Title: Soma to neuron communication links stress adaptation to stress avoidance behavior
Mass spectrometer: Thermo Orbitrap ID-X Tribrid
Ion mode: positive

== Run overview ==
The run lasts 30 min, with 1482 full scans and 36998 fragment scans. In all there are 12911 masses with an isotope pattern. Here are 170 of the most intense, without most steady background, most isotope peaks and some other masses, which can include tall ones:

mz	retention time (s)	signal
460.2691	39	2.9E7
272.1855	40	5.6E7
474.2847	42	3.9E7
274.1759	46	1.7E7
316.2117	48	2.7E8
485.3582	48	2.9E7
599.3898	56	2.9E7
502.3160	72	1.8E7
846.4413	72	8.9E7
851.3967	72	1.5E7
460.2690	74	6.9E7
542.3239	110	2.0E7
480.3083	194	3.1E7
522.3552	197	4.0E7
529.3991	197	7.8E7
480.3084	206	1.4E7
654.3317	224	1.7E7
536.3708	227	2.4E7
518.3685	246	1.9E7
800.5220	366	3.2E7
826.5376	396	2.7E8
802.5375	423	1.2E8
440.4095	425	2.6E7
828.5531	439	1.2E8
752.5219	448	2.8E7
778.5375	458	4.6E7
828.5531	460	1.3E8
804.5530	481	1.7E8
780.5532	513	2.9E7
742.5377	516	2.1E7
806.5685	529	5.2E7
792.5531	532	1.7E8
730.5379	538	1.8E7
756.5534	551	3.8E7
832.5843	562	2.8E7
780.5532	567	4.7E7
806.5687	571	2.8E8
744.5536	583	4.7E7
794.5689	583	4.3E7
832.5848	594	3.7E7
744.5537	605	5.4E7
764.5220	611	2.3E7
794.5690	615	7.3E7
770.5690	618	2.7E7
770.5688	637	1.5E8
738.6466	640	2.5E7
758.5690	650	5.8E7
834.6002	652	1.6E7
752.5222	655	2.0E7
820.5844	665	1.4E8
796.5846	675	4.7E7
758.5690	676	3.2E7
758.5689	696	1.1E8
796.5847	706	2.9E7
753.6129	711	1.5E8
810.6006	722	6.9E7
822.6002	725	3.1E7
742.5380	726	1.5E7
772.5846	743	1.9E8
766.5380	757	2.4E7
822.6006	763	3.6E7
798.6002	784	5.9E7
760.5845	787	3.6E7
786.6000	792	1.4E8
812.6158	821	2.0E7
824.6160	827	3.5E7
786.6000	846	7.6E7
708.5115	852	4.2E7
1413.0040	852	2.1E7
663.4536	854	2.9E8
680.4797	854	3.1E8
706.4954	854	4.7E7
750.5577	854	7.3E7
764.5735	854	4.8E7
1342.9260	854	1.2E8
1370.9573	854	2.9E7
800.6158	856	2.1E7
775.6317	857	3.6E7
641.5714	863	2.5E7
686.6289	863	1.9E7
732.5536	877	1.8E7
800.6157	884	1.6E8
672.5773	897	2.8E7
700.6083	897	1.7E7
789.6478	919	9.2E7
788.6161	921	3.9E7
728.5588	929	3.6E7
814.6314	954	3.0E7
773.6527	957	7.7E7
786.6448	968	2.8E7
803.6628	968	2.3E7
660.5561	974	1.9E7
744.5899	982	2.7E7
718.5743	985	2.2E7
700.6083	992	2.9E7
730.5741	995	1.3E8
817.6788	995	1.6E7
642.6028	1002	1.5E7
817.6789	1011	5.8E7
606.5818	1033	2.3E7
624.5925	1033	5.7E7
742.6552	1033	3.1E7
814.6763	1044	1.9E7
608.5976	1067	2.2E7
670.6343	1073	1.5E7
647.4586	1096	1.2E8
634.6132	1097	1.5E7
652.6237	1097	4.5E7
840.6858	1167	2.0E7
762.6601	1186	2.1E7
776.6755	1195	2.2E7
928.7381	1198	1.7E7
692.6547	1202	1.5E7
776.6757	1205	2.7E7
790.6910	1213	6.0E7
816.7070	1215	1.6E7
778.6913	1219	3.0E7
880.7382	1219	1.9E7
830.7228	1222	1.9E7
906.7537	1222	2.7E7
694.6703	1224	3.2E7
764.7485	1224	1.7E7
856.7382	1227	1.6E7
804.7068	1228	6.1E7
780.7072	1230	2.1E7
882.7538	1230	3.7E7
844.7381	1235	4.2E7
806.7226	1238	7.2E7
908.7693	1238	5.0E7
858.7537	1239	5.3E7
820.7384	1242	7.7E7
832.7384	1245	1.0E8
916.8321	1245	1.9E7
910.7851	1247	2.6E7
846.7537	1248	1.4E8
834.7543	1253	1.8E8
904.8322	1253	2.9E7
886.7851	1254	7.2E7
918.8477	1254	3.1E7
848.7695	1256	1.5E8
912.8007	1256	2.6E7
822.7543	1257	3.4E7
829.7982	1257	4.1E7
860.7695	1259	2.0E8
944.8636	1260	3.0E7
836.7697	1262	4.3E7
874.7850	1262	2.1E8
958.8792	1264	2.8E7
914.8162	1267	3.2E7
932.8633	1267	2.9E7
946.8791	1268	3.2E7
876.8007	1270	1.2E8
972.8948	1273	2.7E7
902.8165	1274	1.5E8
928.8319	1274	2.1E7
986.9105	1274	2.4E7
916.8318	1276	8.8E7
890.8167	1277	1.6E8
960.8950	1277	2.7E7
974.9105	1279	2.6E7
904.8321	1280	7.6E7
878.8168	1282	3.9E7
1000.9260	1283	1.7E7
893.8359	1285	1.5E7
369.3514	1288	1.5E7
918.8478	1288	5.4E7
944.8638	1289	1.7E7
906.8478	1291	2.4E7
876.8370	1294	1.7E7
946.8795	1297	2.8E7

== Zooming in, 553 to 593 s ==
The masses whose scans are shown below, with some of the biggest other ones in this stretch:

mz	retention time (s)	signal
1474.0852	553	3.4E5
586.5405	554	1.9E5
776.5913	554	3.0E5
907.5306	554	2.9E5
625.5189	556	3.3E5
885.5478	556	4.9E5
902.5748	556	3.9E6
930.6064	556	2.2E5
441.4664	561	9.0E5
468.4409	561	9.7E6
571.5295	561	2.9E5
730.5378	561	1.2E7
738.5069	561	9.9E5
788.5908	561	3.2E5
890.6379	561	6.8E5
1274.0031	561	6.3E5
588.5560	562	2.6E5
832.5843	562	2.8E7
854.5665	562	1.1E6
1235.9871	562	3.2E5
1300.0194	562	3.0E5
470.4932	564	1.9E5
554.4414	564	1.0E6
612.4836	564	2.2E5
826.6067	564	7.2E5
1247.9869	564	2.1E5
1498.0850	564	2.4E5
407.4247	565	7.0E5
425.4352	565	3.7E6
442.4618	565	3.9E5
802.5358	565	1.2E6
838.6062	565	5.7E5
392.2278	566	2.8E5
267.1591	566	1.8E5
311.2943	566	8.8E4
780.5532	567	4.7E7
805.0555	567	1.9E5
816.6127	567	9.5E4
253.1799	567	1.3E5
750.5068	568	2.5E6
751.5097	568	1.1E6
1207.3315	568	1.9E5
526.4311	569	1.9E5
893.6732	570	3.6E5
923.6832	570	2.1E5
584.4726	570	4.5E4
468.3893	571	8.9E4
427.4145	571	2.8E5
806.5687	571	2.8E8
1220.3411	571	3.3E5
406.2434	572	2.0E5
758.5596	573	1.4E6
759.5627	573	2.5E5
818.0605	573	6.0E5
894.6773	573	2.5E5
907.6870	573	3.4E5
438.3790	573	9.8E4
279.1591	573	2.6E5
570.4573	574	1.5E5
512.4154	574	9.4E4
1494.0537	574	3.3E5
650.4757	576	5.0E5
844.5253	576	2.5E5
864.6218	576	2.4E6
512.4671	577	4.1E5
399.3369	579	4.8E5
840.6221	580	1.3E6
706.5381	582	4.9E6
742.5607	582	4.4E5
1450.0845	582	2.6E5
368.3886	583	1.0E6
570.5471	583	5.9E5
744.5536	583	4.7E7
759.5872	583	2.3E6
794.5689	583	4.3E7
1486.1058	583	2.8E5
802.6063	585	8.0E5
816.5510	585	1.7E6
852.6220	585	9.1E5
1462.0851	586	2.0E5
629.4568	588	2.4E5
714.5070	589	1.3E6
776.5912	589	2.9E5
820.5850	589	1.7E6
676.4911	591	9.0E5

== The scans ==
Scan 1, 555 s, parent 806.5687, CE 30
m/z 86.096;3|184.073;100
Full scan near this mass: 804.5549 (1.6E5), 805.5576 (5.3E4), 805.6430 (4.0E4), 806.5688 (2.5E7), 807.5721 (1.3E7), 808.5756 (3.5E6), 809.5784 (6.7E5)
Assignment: Lipid PC 38:6 (C46H80NO8P, [M+H]+); chains and positions are not fixed.
Peak assignments: 184.073 = C5H15NO4P+

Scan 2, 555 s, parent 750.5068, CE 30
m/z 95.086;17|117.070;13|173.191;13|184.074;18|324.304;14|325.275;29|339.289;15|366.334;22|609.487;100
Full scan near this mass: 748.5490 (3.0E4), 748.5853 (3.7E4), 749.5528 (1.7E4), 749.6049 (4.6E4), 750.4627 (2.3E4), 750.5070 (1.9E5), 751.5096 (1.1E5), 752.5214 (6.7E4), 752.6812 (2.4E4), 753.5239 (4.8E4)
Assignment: Ion formula C42H73NO8P+; adduct and structure open. Class: Glycerophospholipids.
Peak assignments: 609.487 = C40H65O4+; 339.289 = C21H39O3+; 325.275 = C23H35N+•; 184.074 = C5H15NO4P+; 117.070 = C9H9+; 95.086 = C7H11+

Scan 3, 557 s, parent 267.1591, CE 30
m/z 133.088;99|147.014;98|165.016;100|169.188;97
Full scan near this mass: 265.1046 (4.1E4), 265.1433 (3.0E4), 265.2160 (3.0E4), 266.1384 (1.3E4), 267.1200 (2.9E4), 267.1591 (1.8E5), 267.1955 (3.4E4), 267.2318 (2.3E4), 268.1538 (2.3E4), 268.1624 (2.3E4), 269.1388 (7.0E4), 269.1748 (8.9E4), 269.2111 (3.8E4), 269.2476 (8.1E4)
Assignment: Ion formula probably C15H23O4+. A better scan would help confirm this. Some main peaks are unassigned, so the spectrum may be mixed.

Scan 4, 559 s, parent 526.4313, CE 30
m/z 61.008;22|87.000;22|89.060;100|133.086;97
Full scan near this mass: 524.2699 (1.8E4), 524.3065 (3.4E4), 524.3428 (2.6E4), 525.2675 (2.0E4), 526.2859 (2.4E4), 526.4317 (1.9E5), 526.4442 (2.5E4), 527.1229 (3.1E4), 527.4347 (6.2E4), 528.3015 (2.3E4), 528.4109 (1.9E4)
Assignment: Ion formula probably C27H60NO8+.

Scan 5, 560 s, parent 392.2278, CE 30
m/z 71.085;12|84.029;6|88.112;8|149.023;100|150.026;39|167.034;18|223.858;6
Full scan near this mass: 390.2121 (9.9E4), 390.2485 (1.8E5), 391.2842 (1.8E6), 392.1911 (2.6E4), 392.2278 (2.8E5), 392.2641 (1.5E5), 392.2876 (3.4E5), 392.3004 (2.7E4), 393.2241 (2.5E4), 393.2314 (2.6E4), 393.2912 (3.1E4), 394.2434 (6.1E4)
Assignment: Tentatively CCC=CCC1C(CC(=O)O)CCC1OC1OC(CO)C(O)C(O)C1O or a related isomer (C18H30O8, [M+NH4]+). This spectrum alone may not be enough to confirm it. The spectrum may be mixed.
Peak assignments: 167.034 = C8H7O4+; 149.023 = C8H5O3+; 71.085 = C5H11+
Structure candidates for C18H30O8 [M+NH4]+, most likely first: CCC=CCC1C(CC(=O)O)CCC1OC1OC(CO)C(O)C(O)C1O, p=0.27; CCC=CCC1CCC(OC2OC(CO)C(O)C(O)C2O)C1CC(=O)O, p=0.04; something else, p=0.69

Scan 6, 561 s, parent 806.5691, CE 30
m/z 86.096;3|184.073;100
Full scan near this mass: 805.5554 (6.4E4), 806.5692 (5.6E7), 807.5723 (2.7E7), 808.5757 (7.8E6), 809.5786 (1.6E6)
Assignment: Lipid PC 38:6 (C46H80NO8P, [M+H]+); chains and positions are not fixed.
Peak assignments: 184.073 = C5H15NO4P+

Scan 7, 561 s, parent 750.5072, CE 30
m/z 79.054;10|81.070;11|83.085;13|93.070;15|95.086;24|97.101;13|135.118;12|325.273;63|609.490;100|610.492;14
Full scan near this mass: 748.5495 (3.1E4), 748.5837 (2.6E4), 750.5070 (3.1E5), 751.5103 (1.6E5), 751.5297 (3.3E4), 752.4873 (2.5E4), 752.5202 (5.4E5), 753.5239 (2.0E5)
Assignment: Fragments are those of a phosphatidylethanolamine. Mass fits PE 37:6, C42H72NO8P, as [M+H]+. Sum composition; the individual chains are not resolved.
Peak assignments: 325.273 = C20H37O3+; 135.118 = C10H15+; 97.101 = C7H13+; 95.086 = C7H11+; 93.070 = C7H9+; 83.085 = C6H11+; 81.070 = C6H9+; 79.054 = C6H7+

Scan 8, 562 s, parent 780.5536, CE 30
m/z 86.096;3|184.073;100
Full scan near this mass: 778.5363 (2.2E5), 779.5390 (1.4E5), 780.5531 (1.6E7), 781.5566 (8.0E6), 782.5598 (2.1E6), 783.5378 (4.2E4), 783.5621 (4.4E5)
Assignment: Likely formula C44H78NO8P ([M+H]+, ion C44H79NO8P+).
Peak assignments: 184.073 = C5H15NO4P+

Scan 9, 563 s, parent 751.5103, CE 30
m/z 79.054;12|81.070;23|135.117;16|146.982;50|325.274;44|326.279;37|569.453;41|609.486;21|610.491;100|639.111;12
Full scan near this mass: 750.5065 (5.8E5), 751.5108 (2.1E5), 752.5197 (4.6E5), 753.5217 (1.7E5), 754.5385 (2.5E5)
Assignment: Ion formula C42H73NO8P+; adduct and structure open. What was isolated is the M+1 isotope of that ion.

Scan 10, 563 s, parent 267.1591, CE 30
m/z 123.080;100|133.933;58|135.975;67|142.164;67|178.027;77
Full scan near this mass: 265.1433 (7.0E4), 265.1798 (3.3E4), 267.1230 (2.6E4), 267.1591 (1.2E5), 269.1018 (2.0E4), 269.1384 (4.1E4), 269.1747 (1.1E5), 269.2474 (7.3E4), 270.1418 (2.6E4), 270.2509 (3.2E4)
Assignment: Ion formula probably C15H23O4+. Some main peaks are unassigned, so the spectrum may be mixed.

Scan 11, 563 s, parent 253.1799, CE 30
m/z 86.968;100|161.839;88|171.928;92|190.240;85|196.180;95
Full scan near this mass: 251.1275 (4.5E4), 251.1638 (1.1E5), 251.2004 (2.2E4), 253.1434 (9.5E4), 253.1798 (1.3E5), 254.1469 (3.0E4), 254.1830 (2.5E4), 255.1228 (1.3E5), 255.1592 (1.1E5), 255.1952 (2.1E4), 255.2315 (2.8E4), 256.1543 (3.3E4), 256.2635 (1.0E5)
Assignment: Ion formula probably C15H25O3+. A better scan would help confirm this. Some main peaks are unassigned, so the spectrum may be mixed.

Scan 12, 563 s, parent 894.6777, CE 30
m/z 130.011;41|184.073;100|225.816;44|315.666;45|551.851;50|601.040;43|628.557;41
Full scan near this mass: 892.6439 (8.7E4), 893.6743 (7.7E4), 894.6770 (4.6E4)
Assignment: Ion formula probably C51H94N2O8P+. What was isolated is the M+1 isotope of that ion.

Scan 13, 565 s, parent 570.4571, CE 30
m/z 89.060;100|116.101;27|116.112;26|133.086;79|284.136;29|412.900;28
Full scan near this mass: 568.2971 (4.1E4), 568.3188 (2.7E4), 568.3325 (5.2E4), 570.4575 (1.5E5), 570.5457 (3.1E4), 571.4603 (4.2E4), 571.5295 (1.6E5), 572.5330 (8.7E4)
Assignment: Likely formula C29H60O9 ([M+NH4]+, ion C29H64NO9+). A better scan would help confirm this.
Peak assignments: 133.086 = C6H13O3+; 89.060 = C4H9O2+
Structure candidates for C29H60O9 [M+NH4]+, most likely first: CCCCCCCCCCCCCOCCOCCOCCOCCOCCOCCOCCOCCO, p=0.29; CC(C)CCCCCCCCCCOCCOCCOCCOCCOCCOCCOCCOCCO, p=0.04; CCCCCCCCCCCCOCC(C)OCCOCCOCCOCCOCCOCCOCCO, p=0.03; something else, p=0.64

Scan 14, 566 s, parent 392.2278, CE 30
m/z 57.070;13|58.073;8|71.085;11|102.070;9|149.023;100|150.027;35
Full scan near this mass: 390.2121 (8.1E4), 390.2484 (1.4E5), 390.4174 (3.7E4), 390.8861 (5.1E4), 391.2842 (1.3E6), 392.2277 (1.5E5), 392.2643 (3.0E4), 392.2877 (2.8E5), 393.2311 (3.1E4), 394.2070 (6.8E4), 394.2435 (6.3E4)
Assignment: Likely formula C18H30O8 ([M+NH4]+, ion C18H34NO8+). This spectrum alone may not be enough to confirm it. The spectrum may be mixed.
Peak assignments: 149.023 = C8H5O3+; 71.085 = C5H11+; 57.070 = C4H9+
Structure candidates for C18H30O8 [M+NH4]+, most likely first: CC(C)(COC(=O)CCCCCCCC(=O)O)COC(=O)CCC(=O)O (in silico), p=0.12; something else, p=0.88

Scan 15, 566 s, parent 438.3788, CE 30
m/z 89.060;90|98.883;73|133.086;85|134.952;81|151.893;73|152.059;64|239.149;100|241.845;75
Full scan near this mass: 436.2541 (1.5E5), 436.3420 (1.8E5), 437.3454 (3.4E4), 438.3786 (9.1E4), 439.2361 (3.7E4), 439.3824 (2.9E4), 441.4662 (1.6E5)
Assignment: Ion formula probably C23H52NO6+. Some main peaks are unassigned, so the spectrum may be mixed.

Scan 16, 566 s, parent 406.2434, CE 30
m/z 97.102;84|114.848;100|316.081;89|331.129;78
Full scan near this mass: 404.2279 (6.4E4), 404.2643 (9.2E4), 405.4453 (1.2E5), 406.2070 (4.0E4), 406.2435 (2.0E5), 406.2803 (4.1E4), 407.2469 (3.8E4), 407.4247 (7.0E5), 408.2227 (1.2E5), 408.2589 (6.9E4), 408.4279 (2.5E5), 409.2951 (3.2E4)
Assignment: Ion formula probably C19H36NO8+. A better scan would help confirm this. Some main peaks are unassigned, so the spectrum may be mixed. The spectrum may be mixed.

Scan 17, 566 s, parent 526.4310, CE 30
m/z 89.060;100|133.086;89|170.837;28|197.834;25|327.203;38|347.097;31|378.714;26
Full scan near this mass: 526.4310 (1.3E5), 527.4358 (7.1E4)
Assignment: Likely formula C27H56O8 ([M+NH4]+, ion C27H60NO8+). A better scan would help confirm this.
Structure candidates for C27H56O8 [M+NH4]+, most likely first: CCCCCCCCCCCCCOCCOCCOCCOCCOCCOCCOCCO, p=0.21; CCCCCCCCCCCC(C)OCCOCCOCCOCCOCCOCCOCCO (in silico), p=0.05; something else, p=0.74

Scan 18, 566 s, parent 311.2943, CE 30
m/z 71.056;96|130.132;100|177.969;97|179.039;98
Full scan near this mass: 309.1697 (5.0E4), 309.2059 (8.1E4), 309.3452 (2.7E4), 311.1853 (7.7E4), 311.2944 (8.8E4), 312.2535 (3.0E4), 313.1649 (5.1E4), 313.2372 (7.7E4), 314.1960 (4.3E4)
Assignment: Ion formula probably C20H39O2+. A better scan would help confirm this. Some main peaks are unassigned, so the spectrum may be mixed.

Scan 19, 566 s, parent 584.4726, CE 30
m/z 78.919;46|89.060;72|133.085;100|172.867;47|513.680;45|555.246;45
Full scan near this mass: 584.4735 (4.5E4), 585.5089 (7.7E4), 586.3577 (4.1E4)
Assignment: Ion formula probably C30H66NO9+. Some main peaks are unassigned, so the spectrum may be mixed.

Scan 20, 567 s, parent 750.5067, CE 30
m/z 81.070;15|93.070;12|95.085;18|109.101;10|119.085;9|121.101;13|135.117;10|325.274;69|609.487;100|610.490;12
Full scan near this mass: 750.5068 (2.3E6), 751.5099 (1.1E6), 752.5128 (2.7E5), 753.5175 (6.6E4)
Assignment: PE 37:6, C42H72NO8P, [M+H]+; phosphatidylethanolamine by its class-specific fragments.
Peak assignments: 609.487 = C40H65O4+; 325.274 = C20H37O3+; 135.117 = C10H15+; 121.101 = C9H13+; 119.085 = C9H11+; 109.101 = C8H13+; 95.085 = C7H11+; 93.070 = C7H9+; 81.070 = C6H9+

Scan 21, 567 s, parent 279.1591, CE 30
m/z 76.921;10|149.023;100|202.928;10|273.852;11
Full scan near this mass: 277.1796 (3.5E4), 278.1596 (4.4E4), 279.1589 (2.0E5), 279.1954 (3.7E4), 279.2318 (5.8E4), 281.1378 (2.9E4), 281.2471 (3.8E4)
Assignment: Likely formula C16H22O4 ([M+H]+, ion C16H23O4+). Class: Benzene and substituted derivatives.
Peak assignments: 149.023 = C8H5O3+
Structure candidates for C16H22O4 [M+H]+, most likely first: Dibutyl phthalate, CCCCOC(=O)c1ccccc1C(=O)OCCCC, p=0.26; Diisobutyl phthalate, CC(C)COC(=O)c1ccccc1C(=O)OCC(C)C, p=0.05; Octyl hydrogen phthalate, CCCCCCCCOC(=O)c1ccccc1C(=O)O, p=0.05; something else, p=0.64

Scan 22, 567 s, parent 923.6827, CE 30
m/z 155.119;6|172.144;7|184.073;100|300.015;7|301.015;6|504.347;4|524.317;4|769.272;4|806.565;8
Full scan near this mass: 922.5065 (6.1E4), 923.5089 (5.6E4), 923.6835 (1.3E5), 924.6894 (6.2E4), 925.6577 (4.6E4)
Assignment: A weak lead: PC 44:6;O, C52H92NO9P, [M+NH4]+.
Peak assignments: 184.073 = C5H15NO4P+

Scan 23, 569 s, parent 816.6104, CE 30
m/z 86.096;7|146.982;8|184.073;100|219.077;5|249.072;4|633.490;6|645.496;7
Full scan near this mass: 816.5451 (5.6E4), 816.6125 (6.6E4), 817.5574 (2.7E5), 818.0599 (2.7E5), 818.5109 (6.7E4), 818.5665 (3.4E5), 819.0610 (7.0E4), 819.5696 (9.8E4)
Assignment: Ion formula probably C45H87NO9P+. Class: Glycerophospholipids. A better scan would help confirm this.
Peak assignments: 249.072 = C6H18O8P+; 219.077 = C9H16O4P+; 184.073 = C5H15NO4P+; 86.096 = C5H12N+

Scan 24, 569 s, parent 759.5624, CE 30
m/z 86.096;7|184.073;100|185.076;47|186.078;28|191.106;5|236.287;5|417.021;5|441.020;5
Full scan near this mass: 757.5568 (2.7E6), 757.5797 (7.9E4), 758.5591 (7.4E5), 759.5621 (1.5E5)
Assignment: Ion formula probably C41H80N2O8P+. Another ion of the same compound would help confirm this.
Peak assignments: 191.106 = C12H15O2+; 184.073 = C5H15NO4P+; 86.096 = C5H12N+

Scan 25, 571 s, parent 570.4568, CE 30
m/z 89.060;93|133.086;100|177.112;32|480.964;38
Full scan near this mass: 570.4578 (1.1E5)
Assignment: Ion formula C29H64NO9+; adduct and structure open. Class: Organooxygen compounds. A better scan would help confirm this.
Peak assignments: 177.112 = C8H17O4+; 133.086 = C6H13O3+; 89.060 = C4H9O2+
Structure candidates for C29H60O9 [M+NH4]+, most likely first: CCCCCCCCCCCCCOCCOCCOCCOCCOCCOCCOCCOCCO, p=0.21; CCCCCCCCOCCOCCOCCOCCOCCOCCOCCOCCOCCCCC, p=0.09; something else, p=0.70

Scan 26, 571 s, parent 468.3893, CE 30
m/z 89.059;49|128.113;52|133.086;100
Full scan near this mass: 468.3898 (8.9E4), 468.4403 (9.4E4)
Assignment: Likely formula C24H50O7 ([M+NH4]+, ion C24H54NO7+). Class: Organooxygen compounds. A better scan would help confirm this. The spectrum may be mixed.
Structure candidates for C24H50O7 [M+NH4]+, most likely first: Hexaethylene glycol monododecyl ether, CCCCCCCCCCCCOCCOCCOCCOCCOCCOCCO, p=0.10; CCCCCCCCCCC(C)OCCOCCOCCOCCOCCOCCO (in silico), p=0.07; CC(C)CC(C)CC(CC(C)C)OCCOCCOCCOCCOCCOCCO, p=0.03; something else, p=0.80

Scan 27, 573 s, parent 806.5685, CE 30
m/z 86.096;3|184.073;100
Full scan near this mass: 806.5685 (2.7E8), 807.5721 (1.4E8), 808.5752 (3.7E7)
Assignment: Lipid PC 38:6 (C46H80NO8P, [M+H]+); chains and positions are not fixed.
Peak assignments: 184.073 = C5H15NO4P+

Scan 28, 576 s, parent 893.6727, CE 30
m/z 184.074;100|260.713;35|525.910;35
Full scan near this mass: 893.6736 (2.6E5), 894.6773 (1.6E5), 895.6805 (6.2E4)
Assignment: Ion formula probably C51H94N2O8P+.
Peak assignments: 184.074 = C5H15NO4P+

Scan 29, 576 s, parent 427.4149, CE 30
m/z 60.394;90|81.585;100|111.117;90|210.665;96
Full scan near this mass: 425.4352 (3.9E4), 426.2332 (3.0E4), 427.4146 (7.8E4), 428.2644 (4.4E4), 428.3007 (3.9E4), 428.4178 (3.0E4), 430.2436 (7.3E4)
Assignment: Ion formula probably C27H55O3+. A better scan would help confirm this. Some main peaks are unassigned, so the spectrum may be mixed.

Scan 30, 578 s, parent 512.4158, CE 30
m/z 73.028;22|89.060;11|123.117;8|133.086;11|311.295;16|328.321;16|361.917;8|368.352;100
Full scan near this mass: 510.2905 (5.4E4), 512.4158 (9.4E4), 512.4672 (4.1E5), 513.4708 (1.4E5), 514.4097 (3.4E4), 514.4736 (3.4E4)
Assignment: Ion formula probably C26H58NO8+. A better scan would help confirm this. The spectrum may be mixed.
Peak assignments: 368.352 = C23H46NO2+; 133.086 = C6H13O3+; 123.117 = C9H15+; 89.060 = C4H9O2+; 73.028 = C3H5O2+

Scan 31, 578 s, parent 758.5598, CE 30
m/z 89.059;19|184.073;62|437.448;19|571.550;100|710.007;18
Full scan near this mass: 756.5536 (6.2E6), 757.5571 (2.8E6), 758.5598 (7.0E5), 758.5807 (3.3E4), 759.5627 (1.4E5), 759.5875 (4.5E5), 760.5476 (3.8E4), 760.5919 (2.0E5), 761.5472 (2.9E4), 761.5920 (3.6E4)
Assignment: Ion formula probably C42H79NO8P+. What was isolated is the M+2 isotope of that ion.

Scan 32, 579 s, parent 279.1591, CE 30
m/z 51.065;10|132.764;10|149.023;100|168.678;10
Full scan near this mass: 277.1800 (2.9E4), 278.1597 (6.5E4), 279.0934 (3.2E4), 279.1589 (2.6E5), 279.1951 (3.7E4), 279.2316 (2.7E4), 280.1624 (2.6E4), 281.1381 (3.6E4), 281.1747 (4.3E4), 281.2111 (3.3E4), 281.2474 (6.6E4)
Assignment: Likely formula C16H22O4 ([M+H]+, ion C16H23O4+). Class: Benzene and substituted derivatives. A better scan would help confirm this.
Peak assignments: 149.023 = C8H5O3+
Structure candidates for C16H22O4 [M+H]+, most likely first: Dibutyl phthalate, CCCCOC(=O)c1ccccc1C(=O)OCCCC, p=0.29; Diisobutyl phthalate, CC(C)COC(=O)c1ccccc1C(=O)OCC(C)C, p=0.15; something else, p=0.56

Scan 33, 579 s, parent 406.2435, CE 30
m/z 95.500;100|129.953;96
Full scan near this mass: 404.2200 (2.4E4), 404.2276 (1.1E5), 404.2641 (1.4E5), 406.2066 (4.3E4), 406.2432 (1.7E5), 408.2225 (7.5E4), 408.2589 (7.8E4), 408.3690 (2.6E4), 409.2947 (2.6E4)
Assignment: Ion formula probably C19H36NO8+. A better scan would help confirm this. Some main peaks are unassigned, so the spectrum may be mixed.

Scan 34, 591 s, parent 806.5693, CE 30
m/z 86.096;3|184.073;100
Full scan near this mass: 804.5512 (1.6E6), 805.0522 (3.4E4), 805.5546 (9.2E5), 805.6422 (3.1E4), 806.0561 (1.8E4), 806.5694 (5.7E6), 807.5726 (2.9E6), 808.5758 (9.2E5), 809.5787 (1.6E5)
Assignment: Lipid PC 38:6 (C46H80NO8P, [M+H]+); chains and positions are not fixed.
Peak assignments: 184.073 = C5H15NO4P+

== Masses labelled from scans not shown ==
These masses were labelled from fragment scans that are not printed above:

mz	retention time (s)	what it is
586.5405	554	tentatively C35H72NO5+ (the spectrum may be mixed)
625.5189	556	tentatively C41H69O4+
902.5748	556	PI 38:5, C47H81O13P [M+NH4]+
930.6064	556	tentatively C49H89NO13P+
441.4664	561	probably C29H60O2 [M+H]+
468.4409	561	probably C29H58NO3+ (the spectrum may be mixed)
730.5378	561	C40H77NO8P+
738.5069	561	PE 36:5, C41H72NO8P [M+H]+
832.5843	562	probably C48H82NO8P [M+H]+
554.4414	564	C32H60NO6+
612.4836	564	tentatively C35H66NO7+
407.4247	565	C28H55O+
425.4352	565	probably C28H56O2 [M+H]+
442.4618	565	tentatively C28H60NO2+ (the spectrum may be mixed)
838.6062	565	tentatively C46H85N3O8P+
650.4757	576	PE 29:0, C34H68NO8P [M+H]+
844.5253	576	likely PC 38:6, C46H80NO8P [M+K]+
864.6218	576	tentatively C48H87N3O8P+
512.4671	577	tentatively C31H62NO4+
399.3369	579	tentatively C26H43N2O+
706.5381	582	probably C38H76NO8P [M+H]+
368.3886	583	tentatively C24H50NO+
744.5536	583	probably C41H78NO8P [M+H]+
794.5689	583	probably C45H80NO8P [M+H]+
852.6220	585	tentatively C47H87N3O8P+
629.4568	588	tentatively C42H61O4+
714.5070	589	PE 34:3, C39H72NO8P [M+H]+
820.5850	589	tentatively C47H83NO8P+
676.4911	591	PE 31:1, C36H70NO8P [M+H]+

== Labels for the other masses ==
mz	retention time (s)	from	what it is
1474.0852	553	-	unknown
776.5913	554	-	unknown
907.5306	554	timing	probably [M+Na]+ of the molecule that gives 902.5748 (PI 38:5)
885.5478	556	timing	probably [M+H]+ of the molecule that gives 902.5748 (PI 38:5)
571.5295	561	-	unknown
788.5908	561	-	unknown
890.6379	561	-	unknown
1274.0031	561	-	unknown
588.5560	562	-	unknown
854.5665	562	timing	probably [M+Na]+ of the molecule that gives 832.5843 (C48H82NO8P)
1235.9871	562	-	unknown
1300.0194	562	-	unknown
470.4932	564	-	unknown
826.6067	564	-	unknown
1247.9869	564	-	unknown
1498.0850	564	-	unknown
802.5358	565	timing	probably [M+Na]+ of the molecule that gives 780.5532 (C44H78NO8P)
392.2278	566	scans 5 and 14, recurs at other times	tentatively CCC=CCC1C(CC(=O)O)CCC1OC1OC(CO)C(O)C(O)C1O or an isomer, C18H30O8 [M+NH4]+ (the spectrum may be mixed) (perhaps background, or a peak's tail)
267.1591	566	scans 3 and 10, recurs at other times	tentatively C15H23O4+ (the spectrum may be mixed) (perhaps background, or a peak's tail)
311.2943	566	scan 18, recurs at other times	tentatively C20H39O2+ (the spectrum may be mixed) (perhaps background, or a peak's tail)
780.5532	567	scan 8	probably C44H78NO8P [M+H]+
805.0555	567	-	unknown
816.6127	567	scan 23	tentatively C45H87NO9P+
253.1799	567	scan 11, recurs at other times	tentatively C15H25O3+ (the spectrum may be mixed) (perhaps background, or a peak's tail)
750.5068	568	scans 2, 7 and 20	PE 37:6, C42H72NO8P [M+H]+
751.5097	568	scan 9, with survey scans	probably an isotope peak of 750.5068
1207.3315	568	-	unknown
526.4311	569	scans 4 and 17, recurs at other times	probably C27H56O8 [M+NH4]+ (perhaps background, or a peak's tail)
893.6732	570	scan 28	tentatively C51H94N2O8P+
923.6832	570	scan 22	tentatively PC 44:6;O, C52H92NO9P [M+NH4]+
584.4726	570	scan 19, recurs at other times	tentatively C30H66NO9+ (the spectrum may be mixed) (perhaps background, or a peak's tail)
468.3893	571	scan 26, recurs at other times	probably C24H50O7 [M+NH4]+ (the spectrum may be mixed) (perhaps background, or a peak's tail)
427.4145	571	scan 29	tentatively C27H55O3+ (the spectrum may be mixed)
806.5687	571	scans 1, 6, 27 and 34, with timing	probably [M+H]+ of the molecule that gives 844.5253 (likely PC 38:6)
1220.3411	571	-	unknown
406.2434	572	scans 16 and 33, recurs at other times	tentatively C19H36NO8+ (the spectrum may be mixed) (perhaps background, or a peak's tail)
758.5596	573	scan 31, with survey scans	probably an isotope peak of 756.5535
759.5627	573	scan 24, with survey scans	probably an isotope peak of 756.5535, and not the ion that its scan alone suggests
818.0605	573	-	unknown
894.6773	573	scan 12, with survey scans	probably an isotope peak of 893.6732
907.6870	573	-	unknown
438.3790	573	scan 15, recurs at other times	tentatively C23H52NO6+ (the spectrum may be mixed) (perhaps background, or a peak's tail)
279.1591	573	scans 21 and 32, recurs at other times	probably C16H22O4 [M+H]+ (perhaps background, or a peak's tail)
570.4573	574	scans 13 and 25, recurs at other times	probably C29H60O9 [M+NH4]+ (perhaps background, or a peak's tail)
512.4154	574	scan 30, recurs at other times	tentatively C26H58NO8+ (the spectrum may be mixed) (perhaps background, or a peak's tail)
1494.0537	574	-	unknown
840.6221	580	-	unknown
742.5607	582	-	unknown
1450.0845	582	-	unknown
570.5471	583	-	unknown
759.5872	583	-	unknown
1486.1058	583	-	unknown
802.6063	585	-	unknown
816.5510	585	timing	probably [M+Na]+ of the molecule that gives 794.5689 (C45H80NO8P)
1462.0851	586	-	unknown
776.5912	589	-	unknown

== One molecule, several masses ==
- At 556 s, 3 masses probably come from one molecule, PI 38:5 (C47H81O13P): 902.5748 [M+NH4]+, 885.5478 [M+H]+ and 907.5306 [M+Na]+.
- At 562 s, 2 masses probably come from one molecule, C48H82NO8P: 832.5843 [M+H]+ and 854.5665 [M+Na]+.
- At 567 s, 2 masses probably come from one molecule, C44H78NO8P: 780.5532 [M+H]+ and 802.5358 [M+Na]+.
- At 576 s, 2 masses probably come from one molecule, likely PC 38:6 (C46H80NO8P): 844.5253 [M+K]+ and 806.5687 [M+H]+.
- At 583 s, 2 masses probably come from one molecule, C45H80NO8P: 794.5689 [M+H]+ and 816.5510 [M+Na]+.